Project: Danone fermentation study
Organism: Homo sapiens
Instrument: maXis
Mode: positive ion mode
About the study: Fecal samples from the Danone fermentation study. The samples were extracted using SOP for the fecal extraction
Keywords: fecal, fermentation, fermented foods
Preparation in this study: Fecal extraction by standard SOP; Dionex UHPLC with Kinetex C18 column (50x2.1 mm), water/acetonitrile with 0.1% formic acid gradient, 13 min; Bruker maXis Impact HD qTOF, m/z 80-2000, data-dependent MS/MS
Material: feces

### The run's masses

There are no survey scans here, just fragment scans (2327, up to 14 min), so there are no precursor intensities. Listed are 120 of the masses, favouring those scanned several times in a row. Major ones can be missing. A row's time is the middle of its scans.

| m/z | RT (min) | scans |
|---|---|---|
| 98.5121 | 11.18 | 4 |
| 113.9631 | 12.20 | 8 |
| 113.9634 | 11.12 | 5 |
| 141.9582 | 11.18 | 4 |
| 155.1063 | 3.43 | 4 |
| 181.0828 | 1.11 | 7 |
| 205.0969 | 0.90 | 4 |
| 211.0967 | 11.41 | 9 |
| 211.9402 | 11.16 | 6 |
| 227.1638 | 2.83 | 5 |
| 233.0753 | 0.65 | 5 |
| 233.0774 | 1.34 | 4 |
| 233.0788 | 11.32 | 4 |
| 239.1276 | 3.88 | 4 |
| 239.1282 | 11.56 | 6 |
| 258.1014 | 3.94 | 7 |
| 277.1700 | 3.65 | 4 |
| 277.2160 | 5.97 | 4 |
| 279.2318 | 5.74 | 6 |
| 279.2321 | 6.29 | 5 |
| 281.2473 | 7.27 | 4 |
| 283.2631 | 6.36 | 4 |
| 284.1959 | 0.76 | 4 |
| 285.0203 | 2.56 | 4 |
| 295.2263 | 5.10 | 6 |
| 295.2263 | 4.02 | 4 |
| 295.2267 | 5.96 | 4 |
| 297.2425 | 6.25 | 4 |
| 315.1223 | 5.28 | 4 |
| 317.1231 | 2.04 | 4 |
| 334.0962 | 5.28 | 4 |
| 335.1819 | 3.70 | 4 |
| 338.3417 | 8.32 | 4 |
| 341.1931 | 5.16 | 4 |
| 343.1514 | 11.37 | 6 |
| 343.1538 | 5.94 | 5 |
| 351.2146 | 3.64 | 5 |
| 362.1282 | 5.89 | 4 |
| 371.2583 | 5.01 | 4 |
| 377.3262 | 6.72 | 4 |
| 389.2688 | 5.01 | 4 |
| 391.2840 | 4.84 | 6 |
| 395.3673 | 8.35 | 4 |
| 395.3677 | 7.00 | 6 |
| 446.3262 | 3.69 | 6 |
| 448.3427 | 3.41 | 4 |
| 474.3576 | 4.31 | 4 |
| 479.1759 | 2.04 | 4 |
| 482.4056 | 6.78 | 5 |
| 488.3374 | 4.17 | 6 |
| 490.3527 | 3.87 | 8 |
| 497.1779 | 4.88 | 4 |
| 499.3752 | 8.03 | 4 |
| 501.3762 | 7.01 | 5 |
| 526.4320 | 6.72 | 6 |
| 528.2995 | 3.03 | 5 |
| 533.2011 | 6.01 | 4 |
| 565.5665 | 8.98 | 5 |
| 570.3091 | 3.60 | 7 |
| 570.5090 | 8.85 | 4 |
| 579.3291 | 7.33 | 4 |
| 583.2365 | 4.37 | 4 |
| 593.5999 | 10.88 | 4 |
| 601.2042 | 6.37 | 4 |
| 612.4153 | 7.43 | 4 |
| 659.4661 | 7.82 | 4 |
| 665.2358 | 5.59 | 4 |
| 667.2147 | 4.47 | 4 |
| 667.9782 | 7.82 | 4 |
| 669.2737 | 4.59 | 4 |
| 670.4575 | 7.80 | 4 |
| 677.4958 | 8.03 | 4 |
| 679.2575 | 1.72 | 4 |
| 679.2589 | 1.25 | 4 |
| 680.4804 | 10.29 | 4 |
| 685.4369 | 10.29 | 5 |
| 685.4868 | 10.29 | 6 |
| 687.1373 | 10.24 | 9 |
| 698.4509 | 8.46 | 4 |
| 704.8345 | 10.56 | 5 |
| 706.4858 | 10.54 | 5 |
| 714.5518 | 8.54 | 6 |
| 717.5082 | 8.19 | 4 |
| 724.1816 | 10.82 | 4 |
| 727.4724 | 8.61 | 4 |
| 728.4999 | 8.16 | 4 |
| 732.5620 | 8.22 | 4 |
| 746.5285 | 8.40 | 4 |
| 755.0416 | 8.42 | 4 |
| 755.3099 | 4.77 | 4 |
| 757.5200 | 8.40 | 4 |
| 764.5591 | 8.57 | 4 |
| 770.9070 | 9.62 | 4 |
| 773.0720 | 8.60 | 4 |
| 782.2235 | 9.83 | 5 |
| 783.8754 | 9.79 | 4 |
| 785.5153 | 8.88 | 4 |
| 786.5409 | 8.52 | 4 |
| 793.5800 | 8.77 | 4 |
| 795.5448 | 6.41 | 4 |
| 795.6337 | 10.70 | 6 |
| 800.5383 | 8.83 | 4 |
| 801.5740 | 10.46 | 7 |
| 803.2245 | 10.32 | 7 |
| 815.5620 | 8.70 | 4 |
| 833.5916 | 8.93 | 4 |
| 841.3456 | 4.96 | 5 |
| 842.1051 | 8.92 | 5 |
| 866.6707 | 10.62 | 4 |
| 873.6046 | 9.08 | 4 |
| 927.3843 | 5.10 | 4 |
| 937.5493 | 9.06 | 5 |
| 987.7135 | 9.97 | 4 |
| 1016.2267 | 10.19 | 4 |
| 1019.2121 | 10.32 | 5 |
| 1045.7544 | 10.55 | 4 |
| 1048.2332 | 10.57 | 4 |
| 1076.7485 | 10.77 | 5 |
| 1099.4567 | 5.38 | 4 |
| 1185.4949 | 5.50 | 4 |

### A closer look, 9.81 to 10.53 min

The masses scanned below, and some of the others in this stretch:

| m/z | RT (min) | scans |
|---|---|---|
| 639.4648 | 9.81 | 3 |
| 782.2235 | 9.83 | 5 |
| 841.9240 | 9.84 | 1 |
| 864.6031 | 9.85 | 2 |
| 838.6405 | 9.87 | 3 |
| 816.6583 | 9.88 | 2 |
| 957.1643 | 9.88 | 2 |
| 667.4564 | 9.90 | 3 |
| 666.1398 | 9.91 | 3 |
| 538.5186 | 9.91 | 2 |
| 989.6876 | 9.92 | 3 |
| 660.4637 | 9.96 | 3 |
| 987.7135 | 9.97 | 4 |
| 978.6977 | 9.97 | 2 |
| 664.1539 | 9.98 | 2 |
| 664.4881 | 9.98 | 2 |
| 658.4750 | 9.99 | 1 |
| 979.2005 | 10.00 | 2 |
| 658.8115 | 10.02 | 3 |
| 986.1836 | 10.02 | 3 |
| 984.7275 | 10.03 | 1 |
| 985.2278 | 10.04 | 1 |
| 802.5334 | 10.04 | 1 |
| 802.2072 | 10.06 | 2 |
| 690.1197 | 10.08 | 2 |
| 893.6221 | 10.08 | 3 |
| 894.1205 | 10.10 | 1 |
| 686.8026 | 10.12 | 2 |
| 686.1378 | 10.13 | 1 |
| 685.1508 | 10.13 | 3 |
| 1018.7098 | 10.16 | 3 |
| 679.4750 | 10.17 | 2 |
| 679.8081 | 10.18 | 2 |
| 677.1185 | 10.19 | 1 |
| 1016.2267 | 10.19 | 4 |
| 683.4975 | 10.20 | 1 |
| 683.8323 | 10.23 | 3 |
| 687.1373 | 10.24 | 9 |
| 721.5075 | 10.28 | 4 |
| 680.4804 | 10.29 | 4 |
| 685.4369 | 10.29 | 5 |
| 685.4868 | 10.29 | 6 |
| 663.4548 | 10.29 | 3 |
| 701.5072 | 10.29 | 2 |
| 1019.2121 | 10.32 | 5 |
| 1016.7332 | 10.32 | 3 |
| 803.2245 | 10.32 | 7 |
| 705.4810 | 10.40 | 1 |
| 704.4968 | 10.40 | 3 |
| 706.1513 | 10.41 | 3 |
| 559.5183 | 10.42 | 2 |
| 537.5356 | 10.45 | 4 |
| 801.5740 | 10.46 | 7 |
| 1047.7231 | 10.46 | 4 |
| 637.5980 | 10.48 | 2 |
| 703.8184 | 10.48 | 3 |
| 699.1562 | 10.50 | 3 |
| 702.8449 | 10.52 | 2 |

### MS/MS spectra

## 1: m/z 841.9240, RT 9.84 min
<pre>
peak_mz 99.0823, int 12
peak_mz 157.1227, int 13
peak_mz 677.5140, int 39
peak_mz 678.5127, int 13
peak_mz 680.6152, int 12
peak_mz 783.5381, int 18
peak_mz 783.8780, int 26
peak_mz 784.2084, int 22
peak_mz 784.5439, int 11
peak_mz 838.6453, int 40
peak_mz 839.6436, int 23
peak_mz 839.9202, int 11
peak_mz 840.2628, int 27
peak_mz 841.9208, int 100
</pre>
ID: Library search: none. No confident formula. Low-mass fragments fit 157.1227 C9H17O2+.

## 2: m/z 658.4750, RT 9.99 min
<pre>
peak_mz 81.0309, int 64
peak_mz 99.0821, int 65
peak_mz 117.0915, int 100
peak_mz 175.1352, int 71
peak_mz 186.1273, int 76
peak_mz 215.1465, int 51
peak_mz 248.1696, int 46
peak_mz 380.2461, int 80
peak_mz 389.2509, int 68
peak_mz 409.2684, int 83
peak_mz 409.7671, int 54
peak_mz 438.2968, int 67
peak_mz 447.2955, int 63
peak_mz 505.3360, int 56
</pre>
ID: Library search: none. No confident formula. Low-mass fragments fit 117.0915 C6H13O2+.

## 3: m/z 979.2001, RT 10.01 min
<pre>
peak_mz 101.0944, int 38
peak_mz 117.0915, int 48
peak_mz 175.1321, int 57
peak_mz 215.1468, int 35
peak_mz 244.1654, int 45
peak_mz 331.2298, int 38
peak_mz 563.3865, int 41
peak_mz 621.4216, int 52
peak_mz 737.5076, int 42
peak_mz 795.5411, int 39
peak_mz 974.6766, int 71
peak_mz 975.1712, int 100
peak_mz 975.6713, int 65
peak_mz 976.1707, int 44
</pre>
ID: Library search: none. No confident formula. Low-mass fragments fit 117.0915 C6H13O2+.

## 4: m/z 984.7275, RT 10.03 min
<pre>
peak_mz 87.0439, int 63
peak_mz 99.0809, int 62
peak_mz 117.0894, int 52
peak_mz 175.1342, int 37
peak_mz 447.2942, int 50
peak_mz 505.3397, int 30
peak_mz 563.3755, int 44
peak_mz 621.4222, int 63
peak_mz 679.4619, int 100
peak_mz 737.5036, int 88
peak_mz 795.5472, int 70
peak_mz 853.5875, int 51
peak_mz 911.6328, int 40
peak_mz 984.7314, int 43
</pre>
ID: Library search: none. No confident formula. Low-mass fragments fit 99.0809 C6H11O+, 87.0439 C4H7O2+.

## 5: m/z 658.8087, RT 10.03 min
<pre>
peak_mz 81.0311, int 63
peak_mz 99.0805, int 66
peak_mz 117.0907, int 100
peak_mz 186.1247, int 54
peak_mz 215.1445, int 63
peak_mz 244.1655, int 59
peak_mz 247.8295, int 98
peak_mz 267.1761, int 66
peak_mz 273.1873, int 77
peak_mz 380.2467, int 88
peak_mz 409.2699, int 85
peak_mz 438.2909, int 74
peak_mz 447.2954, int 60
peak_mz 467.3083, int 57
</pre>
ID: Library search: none. No confident formula. Low-mass fragments fit 99.0805 C6H11O+.

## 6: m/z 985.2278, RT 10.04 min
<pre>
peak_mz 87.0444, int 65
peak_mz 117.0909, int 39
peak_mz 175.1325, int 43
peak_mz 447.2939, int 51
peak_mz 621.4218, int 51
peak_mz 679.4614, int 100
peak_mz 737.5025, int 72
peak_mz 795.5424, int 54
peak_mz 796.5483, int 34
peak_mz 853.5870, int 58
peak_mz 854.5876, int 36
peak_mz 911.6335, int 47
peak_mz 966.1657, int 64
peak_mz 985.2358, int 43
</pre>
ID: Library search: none. No confident formula. Low-mass fragments fit 117.0909 C6H13O2+, 87.0444 C4H7O2+.

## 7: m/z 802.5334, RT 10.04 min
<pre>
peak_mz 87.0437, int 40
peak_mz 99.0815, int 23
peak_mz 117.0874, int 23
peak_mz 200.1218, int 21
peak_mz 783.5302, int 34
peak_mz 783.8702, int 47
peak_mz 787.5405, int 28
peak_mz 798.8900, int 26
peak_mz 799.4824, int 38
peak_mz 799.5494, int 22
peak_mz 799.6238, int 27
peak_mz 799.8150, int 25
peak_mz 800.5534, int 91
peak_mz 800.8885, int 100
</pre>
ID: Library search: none. No confident formula. Low-mass fragments fit 87.0437 C4H7O2+.

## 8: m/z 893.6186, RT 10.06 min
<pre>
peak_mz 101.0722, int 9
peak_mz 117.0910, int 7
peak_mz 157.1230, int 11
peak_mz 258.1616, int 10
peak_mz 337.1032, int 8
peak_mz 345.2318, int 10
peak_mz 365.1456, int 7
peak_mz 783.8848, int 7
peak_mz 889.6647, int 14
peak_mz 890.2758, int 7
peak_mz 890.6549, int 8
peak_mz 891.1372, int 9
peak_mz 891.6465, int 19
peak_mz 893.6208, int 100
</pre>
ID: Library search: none. No confident formula. Low-mass fragments fit 157.1230 C9H17O2+, 117.0910 C6H13O2+.

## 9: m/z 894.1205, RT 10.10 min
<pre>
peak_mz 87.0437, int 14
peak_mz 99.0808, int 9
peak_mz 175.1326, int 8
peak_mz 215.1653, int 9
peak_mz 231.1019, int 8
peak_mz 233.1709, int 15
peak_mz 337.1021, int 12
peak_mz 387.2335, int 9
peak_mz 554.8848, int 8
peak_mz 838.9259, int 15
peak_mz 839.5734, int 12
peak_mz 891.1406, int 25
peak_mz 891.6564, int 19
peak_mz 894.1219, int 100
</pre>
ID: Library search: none. No confident formula. Low-mass fragments fit 99.0808 C6H11O+, 87.0437 C4H7O2+.

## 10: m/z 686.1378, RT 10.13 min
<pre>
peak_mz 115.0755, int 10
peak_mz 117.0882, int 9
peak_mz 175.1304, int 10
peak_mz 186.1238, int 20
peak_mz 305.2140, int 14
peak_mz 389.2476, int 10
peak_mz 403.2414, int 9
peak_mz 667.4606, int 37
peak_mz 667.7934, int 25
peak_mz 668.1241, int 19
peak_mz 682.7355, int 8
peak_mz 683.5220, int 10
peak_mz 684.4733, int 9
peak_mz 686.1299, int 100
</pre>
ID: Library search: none. No confident formula. Low-mass fragments fit 115.0755 C6H11O2+.

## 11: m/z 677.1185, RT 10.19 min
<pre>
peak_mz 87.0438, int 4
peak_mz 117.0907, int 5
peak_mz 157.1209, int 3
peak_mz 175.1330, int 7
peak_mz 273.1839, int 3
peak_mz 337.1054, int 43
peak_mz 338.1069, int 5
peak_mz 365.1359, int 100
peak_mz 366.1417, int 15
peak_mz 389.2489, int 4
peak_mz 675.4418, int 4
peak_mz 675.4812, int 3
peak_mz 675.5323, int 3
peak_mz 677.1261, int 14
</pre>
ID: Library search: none. Ranked ion formulas (unconfirmed): C20H30N4O20P+, score 0.16.

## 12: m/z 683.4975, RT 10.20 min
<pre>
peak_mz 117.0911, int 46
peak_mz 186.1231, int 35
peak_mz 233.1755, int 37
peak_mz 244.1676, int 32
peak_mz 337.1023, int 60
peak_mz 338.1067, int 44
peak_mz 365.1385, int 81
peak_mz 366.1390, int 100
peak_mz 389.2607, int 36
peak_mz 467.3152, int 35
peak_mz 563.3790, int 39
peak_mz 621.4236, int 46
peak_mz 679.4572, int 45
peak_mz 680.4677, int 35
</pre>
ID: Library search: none. No confident formula. Low-mass fragments fit 117.0911 C6H13O2+.

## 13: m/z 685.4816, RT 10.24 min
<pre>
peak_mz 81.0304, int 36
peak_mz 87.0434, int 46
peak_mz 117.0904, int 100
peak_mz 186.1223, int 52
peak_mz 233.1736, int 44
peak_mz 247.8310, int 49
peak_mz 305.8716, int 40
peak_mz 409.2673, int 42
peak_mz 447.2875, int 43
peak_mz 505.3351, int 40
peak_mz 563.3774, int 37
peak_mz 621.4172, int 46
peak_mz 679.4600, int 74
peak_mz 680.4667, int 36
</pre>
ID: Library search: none. No confident formula. Low-mass fragments fit 87.0434 C4H7O2+.

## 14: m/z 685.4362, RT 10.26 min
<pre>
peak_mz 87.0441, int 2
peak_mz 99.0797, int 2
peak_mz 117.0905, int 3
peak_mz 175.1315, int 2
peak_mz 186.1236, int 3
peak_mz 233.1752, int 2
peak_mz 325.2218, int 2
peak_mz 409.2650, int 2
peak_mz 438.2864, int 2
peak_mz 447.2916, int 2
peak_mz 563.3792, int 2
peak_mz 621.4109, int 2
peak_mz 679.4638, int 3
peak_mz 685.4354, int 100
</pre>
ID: Ion formula probably C42H63NaO4P+. Another ion of the same compound would help confirm this.

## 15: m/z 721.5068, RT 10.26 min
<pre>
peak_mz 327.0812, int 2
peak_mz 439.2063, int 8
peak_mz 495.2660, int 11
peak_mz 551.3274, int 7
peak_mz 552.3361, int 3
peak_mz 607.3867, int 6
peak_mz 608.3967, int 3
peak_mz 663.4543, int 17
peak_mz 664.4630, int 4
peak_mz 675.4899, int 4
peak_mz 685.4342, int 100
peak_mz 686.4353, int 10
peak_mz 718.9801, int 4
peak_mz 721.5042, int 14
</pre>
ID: Ion formula probably C44H70N2O4P+. Another ion of the same compound would help confirm this. Much of the strong signal is not assigned to this ion.

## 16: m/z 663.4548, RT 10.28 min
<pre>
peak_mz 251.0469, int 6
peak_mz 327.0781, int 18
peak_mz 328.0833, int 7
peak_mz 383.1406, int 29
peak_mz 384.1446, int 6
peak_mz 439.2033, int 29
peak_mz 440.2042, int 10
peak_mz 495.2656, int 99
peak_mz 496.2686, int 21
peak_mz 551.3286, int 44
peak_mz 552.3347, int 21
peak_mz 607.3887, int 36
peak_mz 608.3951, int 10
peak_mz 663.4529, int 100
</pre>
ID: [M+H]+ of Tris(2,4-di-tert-butylphenyl)phosphate (C42H63O4P); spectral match. c1(C(C)(C)C)ccc(OP(=O)(Oc2ccc(C(C)(C)C)cc2C(C)(C)C)Oc2ccc(C(C)(C)C)cc2C(C)(C)C)c(C(C)(C)C)c1.
Annotated peaks: m/z 663.4529 precursor; m/z 608.3951 C38H57O4P+•; m/z 607.3887 C38H56O4P+ (loss of C4H8); m/z 551.3286 C34H48O4P+; m/z 495.2656 C30H40O4P+; m/z 439.2033 C26H32O4P+; m/z 383.1406 C22H24O4P+; m/z 327.0781 C18H16O4P+

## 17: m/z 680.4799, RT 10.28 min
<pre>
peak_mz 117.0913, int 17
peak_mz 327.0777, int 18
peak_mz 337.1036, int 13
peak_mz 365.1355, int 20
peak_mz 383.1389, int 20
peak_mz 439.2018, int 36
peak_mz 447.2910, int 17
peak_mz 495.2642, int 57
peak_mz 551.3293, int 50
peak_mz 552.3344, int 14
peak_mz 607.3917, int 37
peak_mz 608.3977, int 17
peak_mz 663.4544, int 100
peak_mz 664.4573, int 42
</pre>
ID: Appears at about the same time as scan 16, and together they fit one molecule, C42H63O4P, as [M+H]+ there and [M+NH4]+ here. Likely Tris(2,4-di-tert-butylphenyl)phosphate, CC(C)(C)c1ccc(OP(=O)(Oc2ccc(C(C)(C)C)cc2C(C)(C)C)Oc2ccc(C(C)(C)C)cc2C(C)(C)C)c(C(C)(C)C)c1 (C42H63O4P, [M+NH4]+). Estimated probability 0.76.
Annotated peaks: m/z 663.4544 C42H64O4P+ (loss of NH3); m/z 607.3917 C38H56O4P+ (loss of C4H11N); m/z 551.3293 C34H48O4P+; m/z 495.2642 C30H40O4P+; m/z 439.2018 C26H32O4P+; m/z 383.1389 C22H24O4P+; m/z 327.0777 C18H16O4P+
Chance of each structure for C42H63O4P [M+NH4]+: 0.76 Tris(2,4-di-tert-butylphenyl)phosphate, CC(C)(C)c1ccc(OP(=O)(Oc2ccc(C(C)(C)C)cc2C(C)(C)C)Oc2ccc(C(C)(C)C)cc2C(C)(C)C)c(C(C)(C)C)c1; 0.24 something else

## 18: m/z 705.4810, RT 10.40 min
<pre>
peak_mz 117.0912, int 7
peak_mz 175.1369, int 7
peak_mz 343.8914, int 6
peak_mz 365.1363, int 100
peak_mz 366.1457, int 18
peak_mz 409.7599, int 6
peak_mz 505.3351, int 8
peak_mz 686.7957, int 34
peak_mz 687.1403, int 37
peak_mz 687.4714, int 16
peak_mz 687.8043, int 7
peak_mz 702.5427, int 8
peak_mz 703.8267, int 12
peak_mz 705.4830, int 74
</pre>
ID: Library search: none. No confident formula. Precursor loses H2O to 687.4714. Low-mass fragments fit 117.0912 C6H13O2+.

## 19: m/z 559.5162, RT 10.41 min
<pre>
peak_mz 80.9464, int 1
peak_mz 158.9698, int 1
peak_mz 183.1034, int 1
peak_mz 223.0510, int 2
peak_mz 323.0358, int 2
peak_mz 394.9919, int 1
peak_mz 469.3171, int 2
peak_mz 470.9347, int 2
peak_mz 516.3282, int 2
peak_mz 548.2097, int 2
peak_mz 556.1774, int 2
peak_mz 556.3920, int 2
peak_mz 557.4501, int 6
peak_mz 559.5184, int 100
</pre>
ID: Composition C34H68N2NaO2+; not identified further. Another ion of the same compound would help confirm this.

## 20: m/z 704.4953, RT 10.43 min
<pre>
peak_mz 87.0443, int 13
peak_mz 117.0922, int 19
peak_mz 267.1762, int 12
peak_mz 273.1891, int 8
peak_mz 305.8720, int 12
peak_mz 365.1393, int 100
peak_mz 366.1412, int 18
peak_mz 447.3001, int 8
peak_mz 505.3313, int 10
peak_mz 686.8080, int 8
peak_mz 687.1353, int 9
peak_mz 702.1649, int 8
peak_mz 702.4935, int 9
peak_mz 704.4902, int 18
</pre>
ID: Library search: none. No confident formula. Low-mass fragments fit 87.0443 C4H7O2+.

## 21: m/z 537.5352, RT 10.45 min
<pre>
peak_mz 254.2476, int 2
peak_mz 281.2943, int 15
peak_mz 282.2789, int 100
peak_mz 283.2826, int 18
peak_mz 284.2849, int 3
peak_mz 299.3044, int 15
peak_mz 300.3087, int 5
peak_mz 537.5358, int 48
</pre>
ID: [M+H]+ of C34H68N2O2; a weak lead is N-[2-(hexadecanoylamino)ethyl]hexadecanamide, CCCCCCCCCCCCCCCC(=O)NCCNC(=O)CCCCCCCCCCCCCCC or something close to it. Estimated probability 0.68. Class: Fatty Acyls.
Annotated peaks: m/z 537.5358 precursor; m/z 299.3044 C18H39N2O+; m/z 282.2789 C18H36NO+; m/z 281.2943 C18H37N2+

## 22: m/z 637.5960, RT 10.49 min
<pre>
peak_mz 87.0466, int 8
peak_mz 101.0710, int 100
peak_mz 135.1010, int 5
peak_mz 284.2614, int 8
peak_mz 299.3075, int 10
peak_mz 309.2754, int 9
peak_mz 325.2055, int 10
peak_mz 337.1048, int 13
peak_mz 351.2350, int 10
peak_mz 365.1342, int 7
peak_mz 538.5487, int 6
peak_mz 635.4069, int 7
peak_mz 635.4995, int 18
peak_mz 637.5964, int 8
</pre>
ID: Reads as inorganic or metal-containing ion. This scan alone may not settle the call. Estimated probability 0.60.

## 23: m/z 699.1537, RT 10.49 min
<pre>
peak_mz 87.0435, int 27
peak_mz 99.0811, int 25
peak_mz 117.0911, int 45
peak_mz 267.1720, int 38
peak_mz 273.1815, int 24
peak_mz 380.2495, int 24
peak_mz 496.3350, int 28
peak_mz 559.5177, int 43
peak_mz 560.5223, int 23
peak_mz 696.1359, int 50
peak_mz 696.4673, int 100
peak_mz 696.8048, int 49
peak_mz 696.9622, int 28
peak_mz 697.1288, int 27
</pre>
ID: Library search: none. No confident formula. Low-mass fragments fit 117.0911 C6H13O2+, 99.0811 C6H11O+, 87.0435 C4H7O2+.

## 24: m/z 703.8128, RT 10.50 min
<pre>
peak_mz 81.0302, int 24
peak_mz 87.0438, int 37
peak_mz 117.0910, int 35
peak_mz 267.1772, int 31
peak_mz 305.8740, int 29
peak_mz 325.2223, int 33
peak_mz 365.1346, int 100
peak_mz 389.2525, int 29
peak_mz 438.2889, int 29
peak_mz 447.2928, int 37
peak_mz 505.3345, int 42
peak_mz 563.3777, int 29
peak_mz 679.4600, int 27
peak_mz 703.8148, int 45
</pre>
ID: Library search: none. No confident formula. Low-mass fragments fit 117.0910 C6H13O2+, 87.0438 C4H7O2+.

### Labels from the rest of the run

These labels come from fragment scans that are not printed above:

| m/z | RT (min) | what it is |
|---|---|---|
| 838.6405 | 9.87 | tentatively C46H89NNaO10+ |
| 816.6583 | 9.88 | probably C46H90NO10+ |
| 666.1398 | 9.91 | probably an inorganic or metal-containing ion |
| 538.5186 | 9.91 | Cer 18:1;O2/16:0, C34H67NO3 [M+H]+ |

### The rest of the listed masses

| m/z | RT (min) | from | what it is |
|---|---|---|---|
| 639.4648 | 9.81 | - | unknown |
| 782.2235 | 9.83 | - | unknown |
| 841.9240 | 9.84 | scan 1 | unknown |
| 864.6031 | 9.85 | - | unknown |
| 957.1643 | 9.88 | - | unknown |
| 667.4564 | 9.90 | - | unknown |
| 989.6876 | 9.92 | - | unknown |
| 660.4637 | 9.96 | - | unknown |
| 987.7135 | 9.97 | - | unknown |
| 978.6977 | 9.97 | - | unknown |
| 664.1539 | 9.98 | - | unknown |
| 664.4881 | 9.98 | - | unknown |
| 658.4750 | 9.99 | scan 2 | unknown |
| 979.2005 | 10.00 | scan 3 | unknown |
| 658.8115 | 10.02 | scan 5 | unknown |
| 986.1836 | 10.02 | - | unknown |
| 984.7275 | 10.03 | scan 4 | unknown |
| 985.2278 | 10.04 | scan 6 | unknown |
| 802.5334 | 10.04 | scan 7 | unknown |
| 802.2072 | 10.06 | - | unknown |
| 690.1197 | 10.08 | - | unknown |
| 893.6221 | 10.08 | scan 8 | unknown |
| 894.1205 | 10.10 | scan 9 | unknown |
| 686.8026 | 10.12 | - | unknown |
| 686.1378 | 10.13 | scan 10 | unknown |
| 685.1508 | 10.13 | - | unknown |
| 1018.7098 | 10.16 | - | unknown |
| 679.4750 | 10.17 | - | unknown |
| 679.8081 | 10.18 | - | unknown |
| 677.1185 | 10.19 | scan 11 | unknown |
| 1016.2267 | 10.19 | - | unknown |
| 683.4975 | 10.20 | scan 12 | unknown |
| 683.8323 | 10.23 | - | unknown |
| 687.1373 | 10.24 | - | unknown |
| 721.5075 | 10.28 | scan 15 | tentatively C44H70N2O4P+ (the spectrum may be mixed) |
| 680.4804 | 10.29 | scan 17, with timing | probably [M+NH4]+ of the molecule that gives 663.4548 (putatively Tris(2,4-di-tert-butylphenyl)phosphate), usually a lab contaminant |
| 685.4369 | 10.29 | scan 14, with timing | probably [M+Na]+ of the molecule that gives 663.4548 (putatively Tris(2,4-di-tert-butylphenyl)phosphate), usually a lab contaminant |
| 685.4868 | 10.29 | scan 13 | unknown |
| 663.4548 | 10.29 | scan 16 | putatively Tris(2,4-di-tert-butylphenyl)phosphate, C42H63O4P [M+H]+, usually a lab contaminant |
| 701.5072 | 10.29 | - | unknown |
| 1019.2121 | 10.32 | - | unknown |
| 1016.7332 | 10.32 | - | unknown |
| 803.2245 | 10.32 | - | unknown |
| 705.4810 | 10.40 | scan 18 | unknown |
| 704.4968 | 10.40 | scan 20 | unknown |
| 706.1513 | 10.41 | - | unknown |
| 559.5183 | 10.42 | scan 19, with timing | probably [M+Na]+ of the molecule that gives 537.5356 (tentatively N-[2-(hexadecanoylamino)ethyl]hexadecanamide or an isomer), usually a lab contaminant |
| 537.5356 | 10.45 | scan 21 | tentatively N-[2-(hexadecanoylamino)ethyl]hexadecanamide or an isomer, C34H68N2O2 [M+H]+, usually a lab contaminant |
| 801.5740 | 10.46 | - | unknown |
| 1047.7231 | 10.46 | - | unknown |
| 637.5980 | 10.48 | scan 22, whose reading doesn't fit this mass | unknown |
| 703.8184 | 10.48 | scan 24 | unknown |
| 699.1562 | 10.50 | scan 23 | unknown |
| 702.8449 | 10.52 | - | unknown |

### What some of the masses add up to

- At 10.29 min, 3 masses probably come from one molecule, putatively Tris(2,4-di-tert-butylphenyl)phosphate (C42H63O4P), usually a lab contaminant: 663.4548 [M+H]+, 685.4369 [M+Na]+ and 680.4804 [M+NH4]+.
- At 10.45 min, 2 masses probably come from one molecule, tentatively N-[2-(hexadecanoylamino)ethyl]hexadecanamide or an isomer (C34H68N2O2), usually a lab contaminant: 537.5356 [M+H]+ and 559.5183 [M+Na]+.